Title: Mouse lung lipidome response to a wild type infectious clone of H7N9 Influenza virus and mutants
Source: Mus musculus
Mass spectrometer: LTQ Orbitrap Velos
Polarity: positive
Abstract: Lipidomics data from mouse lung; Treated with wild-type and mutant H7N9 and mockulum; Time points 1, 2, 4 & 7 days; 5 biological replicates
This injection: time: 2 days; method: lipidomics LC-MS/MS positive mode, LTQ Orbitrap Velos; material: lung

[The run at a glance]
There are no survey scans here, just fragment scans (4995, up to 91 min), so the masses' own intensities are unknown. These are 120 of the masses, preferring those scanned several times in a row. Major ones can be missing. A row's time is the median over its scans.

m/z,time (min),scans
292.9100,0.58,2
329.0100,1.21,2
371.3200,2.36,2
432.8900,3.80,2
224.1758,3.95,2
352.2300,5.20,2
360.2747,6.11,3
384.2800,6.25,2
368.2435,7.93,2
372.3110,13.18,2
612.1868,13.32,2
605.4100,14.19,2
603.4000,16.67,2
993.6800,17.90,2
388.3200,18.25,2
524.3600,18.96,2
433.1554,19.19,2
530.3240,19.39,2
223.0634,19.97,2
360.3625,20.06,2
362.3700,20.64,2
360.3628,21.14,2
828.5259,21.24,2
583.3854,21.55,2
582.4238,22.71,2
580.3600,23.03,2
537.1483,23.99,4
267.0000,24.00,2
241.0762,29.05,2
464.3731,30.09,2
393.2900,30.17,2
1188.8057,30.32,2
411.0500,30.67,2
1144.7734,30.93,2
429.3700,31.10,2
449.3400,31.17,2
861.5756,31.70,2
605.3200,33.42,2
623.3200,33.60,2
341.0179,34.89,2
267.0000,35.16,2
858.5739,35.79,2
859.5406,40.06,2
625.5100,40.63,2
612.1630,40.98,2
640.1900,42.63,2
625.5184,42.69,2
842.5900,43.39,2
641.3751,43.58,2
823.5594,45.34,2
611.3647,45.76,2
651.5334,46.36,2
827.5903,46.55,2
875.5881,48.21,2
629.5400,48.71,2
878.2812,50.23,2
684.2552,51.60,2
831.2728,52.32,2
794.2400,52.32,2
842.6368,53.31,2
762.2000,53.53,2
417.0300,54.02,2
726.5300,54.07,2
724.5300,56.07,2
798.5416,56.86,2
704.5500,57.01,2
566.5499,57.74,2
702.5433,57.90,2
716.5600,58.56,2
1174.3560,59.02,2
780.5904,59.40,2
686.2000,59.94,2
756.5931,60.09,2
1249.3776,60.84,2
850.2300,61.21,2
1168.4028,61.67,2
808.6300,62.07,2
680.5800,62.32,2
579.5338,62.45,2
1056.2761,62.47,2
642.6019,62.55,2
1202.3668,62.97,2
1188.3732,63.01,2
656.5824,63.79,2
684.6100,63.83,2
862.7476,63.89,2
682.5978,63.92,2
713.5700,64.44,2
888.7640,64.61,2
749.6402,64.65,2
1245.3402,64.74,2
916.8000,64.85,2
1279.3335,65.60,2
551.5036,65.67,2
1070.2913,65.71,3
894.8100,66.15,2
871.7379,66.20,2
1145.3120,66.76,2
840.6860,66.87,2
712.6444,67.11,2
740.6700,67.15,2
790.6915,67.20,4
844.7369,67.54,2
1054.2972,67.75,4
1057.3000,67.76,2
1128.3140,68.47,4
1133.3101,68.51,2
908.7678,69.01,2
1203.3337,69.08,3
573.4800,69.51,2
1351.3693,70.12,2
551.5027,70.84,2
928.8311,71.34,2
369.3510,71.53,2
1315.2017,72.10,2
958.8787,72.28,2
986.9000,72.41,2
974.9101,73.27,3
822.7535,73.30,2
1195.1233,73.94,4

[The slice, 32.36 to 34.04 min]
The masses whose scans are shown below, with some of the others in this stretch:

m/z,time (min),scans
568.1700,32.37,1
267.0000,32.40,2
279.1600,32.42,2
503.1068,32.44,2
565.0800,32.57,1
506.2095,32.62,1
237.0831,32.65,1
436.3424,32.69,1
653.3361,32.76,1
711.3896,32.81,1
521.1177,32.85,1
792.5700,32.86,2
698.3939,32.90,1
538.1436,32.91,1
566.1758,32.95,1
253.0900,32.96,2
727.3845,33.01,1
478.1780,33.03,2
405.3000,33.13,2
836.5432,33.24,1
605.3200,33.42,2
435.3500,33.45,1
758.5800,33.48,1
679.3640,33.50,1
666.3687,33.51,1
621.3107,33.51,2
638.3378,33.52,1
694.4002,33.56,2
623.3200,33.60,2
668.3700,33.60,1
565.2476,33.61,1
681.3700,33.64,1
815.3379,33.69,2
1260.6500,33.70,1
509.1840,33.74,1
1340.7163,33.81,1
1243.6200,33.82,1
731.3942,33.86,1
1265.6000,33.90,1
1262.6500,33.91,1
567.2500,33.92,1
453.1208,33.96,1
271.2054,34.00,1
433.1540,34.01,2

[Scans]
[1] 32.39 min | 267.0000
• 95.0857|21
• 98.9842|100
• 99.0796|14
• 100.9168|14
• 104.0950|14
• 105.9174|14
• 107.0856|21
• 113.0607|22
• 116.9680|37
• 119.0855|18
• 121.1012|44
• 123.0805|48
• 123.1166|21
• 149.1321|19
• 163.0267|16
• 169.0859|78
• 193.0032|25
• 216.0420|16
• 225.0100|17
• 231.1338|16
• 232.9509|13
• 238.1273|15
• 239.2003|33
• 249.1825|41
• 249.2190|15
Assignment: Formula: undetermined. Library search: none.

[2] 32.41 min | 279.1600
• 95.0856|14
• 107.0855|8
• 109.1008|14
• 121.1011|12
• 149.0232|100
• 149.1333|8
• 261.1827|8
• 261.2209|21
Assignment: Ion C16H23O4+, likely [M+H]+ of C16H22O4; structure open. Likely class: Benzene and substituted derivatives.
Peak assignments:
- 95.0856: C7H11+ (C9H12O4 lost)
- 107.0855: C8H11+ (C8H12O4 lost)
- 109.1008: C8H13+ (C8H10O4 lost)
- 121.1011: C9H13+ (C7H10O4 lost)
- 149.0232: C8H5O3+ (C8H18O lost)
- 149.1333: C11H17+ (C5H6O4 lost)

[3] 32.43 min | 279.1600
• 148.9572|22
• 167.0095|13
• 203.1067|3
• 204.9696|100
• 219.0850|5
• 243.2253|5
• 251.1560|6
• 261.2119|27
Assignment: Ion formula C16H23O4+; adduct and structure open. This scan alone may not settle the call. Much of the strong signal is not assigned to this ion.

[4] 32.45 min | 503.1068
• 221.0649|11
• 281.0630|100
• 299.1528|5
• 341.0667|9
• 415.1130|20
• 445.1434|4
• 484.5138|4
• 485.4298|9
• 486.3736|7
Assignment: Reads as siloxane background ion. This scan alone may not settle the call.

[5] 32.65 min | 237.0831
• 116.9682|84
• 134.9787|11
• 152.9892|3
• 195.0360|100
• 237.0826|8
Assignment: Reads as inorganic or metal-containing ion.

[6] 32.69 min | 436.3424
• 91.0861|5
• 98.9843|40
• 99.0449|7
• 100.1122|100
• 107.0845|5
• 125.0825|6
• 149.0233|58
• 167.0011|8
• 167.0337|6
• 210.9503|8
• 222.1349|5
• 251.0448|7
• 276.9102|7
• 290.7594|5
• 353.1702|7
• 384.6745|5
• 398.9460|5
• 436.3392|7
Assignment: Fragments with one fitting formula: 125.0825 C5H9N4+, 100.1122 C6H14N+, 99.0449 C5H7O2+. Formula: undetermined. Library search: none.

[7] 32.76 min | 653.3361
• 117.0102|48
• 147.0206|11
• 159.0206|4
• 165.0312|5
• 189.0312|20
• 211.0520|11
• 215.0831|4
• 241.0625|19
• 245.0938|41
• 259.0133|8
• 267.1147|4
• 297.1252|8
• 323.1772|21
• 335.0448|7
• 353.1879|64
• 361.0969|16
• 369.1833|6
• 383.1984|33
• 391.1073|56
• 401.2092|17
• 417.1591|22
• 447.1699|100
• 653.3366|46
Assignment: Ion formula probably C34H55O8P2+.
Peak assignments:
- 147.0206: C5H8O3P+
- 159.0206: C6H8O3P+
- 165.0312: C5H10O4P+
- 189.0312: C7H10O4P+
- 211.0520: C10H12O3P+
- 241.0625: C11H14O4P+
- 245.0938: C11H18O4P+
- 259.0133: C6H13O7P2+
- 267.1147: C14H20O3P+
- 297.1252: C15H22O4P+
- 323.1772: C18H28O3P+
- 335.0448: C12H17O7P2+
- 353.1879: C19H30O4P+
- 361.0969: C15H23O6P2+
- 369.1833: C19H30O5P+
- 383.1984: C20H32O5P+
- 391.1073: C16H25O7P2+
- 417.1591: C19H31O6P2+
- 447.1699: C20H33O7P2+
- 653.3366: C34H55O8P2+ (precursor)

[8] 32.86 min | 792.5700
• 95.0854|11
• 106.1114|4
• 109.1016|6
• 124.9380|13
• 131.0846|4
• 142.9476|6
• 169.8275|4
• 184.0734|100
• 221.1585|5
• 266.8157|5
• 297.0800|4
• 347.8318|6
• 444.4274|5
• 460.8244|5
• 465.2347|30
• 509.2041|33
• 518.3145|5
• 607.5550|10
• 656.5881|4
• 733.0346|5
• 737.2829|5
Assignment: Fragments with one fitting formula: 109.1016 C8H13+, 95.0854 C7H11+. Formula: undetermined. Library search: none.

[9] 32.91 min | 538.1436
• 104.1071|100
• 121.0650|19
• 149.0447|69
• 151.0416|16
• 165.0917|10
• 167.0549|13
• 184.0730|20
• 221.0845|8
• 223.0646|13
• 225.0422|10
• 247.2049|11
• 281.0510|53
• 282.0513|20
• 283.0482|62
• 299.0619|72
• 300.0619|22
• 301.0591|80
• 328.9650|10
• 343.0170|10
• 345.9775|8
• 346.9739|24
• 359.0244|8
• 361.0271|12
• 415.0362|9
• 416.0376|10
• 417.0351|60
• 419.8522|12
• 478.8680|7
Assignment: Fragments with one fitting formula: 165.0917 C10H13O2+, 149.0447 C5H9O5+, 121.0650 C8H9O+, 104.1071 C5H14NO+. Formula: undetermined. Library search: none.

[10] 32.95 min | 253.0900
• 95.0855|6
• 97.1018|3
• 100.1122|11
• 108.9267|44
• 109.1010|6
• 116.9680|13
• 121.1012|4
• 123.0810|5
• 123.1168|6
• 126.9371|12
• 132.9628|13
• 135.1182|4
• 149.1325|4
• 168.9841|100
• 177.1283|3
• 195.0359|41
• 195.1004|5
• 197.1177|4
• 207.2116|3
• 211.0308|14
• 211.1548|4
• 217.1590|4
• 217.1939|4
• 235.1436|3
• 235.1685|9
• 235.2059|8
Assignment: Fragments with one fitting formula: 123.1168 C9H15+, 109.1010 C8H13+, 95.0855 C7H11+. Formula: undetermined. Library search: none.

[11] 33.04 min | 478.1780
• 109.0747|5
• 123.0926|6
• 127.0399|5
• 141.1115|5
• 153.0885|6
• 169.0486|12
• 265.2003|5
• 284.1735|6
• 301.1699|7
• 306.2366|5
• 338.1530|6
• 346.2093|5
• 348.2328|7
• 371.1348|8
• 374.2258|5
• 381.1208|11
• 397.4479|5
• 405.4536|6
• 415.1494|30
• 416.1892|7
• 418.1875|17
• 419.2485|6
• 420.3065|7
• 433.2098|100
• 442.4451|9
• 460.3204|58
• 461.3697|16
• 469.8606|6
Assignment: Fragments with one fitting formula: 127.0399 C6H7O3+, 123.0926 C7H11N2+. Formula: undetermined. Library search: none.

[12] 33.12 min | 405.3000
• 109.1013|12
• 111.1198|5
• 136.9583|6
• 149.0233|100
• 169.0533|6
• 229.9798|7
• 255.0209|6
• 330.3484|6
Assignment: Ion formula probably C25H41O4+.
Peak assignments:
- 109.1013: C8H13+
- 149.0233: C8H5O3+
Candidates for C25H40O4 [M+H]+, with the chance of each:
- 2-(5-ethyl-13-methyltetradecan-7-yl)oxycarbonylbenzoic acid, CCCCC(CC)CC(CCCCCC(C)C)OC(=O)c1ccccc1C(=O)O, p=9%
- 2-(3,14-dimethylpentadecan-4-yloxycarbonyl)benzoic acid, CCC(C)C(CCCCCCCCCC(C)C)OC(=O)c1ccccc1C(=O)O, p=4%
- something else, p=87%

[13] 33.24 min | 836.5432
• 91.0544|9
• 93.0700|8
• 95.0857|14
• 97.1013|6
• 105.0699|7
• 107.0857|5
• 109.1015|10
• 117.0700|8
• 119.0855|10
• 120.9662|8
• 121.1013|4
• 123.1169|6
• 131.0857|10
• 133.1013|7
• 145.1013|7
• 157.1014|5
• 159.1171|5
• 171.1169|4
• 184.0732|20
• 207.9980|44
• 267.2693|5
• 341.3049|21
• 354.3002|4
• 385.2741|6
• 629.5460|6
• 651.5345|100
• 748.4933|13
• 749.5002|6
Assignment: Lipid: PS 40:6 (C46H78NO10P, [M+H]+).
Peak assignments:
- 91.0544: C7H7+
- 93.0700: C7H9+
- 95.0857: C7H11+
- 97.1013: C7H13+
- 105.0699: C8H9+
- 107.0857: C8H11+
- 109.1015: C8H13+
- 117.0700: C9H9+
- 119.0855: C9H11+
- 121.1013: C9H13+
- 123.1169: C9H15+
- 131.0857: C10H11+
- 133.1013: C10H13+
- 145.1013: C11H13+
- 157.1014: C12H13+
- 159.1171: C12H15+
- 267.2693: C18H35O+
- 341.3049: C21H41O3+
- 354.3002: C21H40NO3+
- 385.2741: C25H37O3+
- 748.4933: C42H71NO8P+ (C4H8O2 lost)

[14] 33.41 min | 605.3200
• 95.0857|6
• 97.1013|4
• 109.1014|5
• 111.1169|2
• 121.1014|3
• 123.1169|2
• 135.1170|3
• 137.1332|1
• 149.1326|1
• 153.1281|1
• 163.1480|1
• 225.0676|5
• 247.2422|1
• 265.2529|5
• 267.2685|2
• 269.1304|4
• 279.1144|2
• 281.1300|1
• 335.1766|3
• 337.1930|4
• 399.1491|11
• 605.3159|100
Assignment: Fragments with one fitting formula: 163.1480 C12H19+, 153.1281 C10H17O+, 149.1326 C11H17+, 137.1332 C10H17+, 135.1170 C10H15+, 123.1169 C9H15+, 121.1014 C9H13+, 111.1169 C8H15+, 109.1014 C8H13+, 97.1013 C7H13+, 95.0857 C7H11+. Formula: undetermined. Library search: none.

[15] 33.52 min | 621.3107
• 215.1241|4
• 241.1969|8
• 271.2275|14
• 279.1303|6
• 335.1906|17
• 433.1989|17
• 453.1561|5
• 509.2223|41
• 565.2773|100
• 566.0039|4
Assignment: Ion formula C33H51O7P2+; adduct and structure open. This scan alone may not settle the call.

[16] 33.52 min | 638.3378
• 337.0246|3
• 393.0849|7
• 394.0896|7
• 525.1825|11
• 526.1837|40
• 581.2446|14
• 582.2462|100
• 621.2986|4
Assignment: Ion formula probably C33H54NO7P2+. This ion alone may not settle the call. Much of the strong signal is not assigned to this ion.

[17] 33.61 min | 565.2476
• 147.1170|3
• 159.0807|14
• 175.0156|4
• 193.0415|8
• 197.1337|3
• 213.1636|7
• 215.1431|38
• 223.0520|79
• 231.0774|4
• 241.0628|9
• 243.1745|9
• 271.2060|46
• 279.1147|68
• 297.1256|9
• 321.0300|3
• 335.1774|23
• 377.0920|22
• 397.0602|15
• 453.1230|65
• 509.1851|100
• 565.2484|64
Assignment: Ion formula probably C29H43O7P2+.
Peak assignments:
- 159.0807: C11H11O+
- 213.1636: C16H21+
- 215.1431: C15H19O+
- 223.0520: C11H12O3P+
- 241.0628: C11H14O4P+
- 243.1745: C17H23O+
- 271.2060: C19H27O+
- 279.1147: C15H20O3P+
- 297.1256: C15H22O4P+
- 335.1774: C19H28O3P+
- 377.0920: C15H23O7P2+ (C14H20 lost)
- 397.0602: C17H19O7P2+ (C12H24 lost)
- 453.1230: C21H27O7P2+ (C8H16 lost)
- 509.1851: C25H35O7P2+ (C4H8 lost)
- 565.2484: C29H43O7P2+ (precursor)

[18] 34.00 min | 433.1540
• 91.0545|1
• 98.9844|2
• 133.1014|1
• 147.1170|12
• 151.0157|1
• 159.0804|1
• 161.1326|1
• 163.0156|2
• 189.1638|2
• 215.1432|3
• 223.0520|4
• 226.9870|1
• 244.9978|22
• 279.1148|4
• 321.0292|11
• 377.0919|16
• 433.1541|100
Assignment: Precursor loses C4H8 to 377.0919. Fragments with one fitting formula: 161.1326 C12H17+, 147.1170 C11H15+. Candidate ion formulas, none certain: C19H31O7P2+, score 0.37. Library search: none.

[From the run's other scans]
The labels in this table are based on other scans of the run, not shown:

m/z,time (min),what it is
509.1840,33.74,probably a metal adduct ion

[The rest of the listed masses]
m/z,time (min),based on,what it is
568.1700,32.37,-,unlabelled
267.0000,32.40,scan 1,unlabelled
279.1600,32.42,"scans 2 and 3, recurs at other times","probably C16H22O4 [M+H]+ (perhaps background, or a peak's tail)"
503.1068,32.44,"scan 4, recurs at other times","probably a siloxane background ion (perhaps background, or a peak's tail)"
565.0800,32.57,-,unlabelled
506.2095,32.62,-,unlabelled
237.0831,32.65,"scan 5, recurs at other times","probably an inorganic or metal-containing ion (perhaps background, or a peak's tail)"
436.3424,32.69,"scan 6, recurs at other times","unlabelled (perhaps background, or a peak's tail)"
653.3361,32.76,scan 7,tentatively C34H55O8P2+
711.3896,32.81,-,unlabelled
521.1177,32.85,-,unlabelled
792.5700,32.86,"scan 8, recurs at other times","unlabelled (perhaps background, or a peak's tail)"
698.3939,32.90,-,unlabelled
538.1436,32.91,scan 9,unlabelled
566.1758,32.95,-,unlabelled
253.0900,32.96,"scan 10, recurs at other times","unlabelled (perhaps background, or a peak's tail)"
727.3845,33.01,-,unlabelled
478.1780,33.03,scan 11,unlabelled
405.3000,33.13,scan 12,tentatively C25H41O4+
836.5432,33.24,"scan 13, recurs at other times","PS 40:6, C46H78NO10P [M+H]+ (perhaps background, or a peak's tail)"
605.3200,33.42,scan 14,unlabelled
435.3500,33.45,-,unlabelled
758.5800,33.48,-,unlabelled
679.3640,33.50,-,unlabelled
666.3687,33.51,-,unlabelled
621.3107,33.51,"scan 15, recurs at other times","probably C33H51O7P2+ (perhaps background, or a peak's tail)"
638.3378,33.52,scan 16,tentatively C33H54NO7P2+ (the spectrum may be mixed)
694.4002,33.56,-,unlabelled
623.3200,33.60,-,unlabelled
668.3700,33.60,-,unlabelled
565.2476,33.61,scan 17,tentatively C29H43O7P2+
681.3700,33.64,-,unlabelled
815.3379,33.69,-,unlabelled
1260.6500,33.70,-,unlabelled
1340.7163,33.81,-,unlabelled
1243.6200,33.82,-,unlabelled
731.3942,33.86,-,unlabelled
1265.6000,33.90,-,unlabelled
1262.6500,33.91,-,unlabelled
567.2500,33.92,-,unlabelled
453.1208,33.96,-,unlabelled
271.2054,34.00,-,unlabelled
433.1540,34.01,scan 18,unlabelled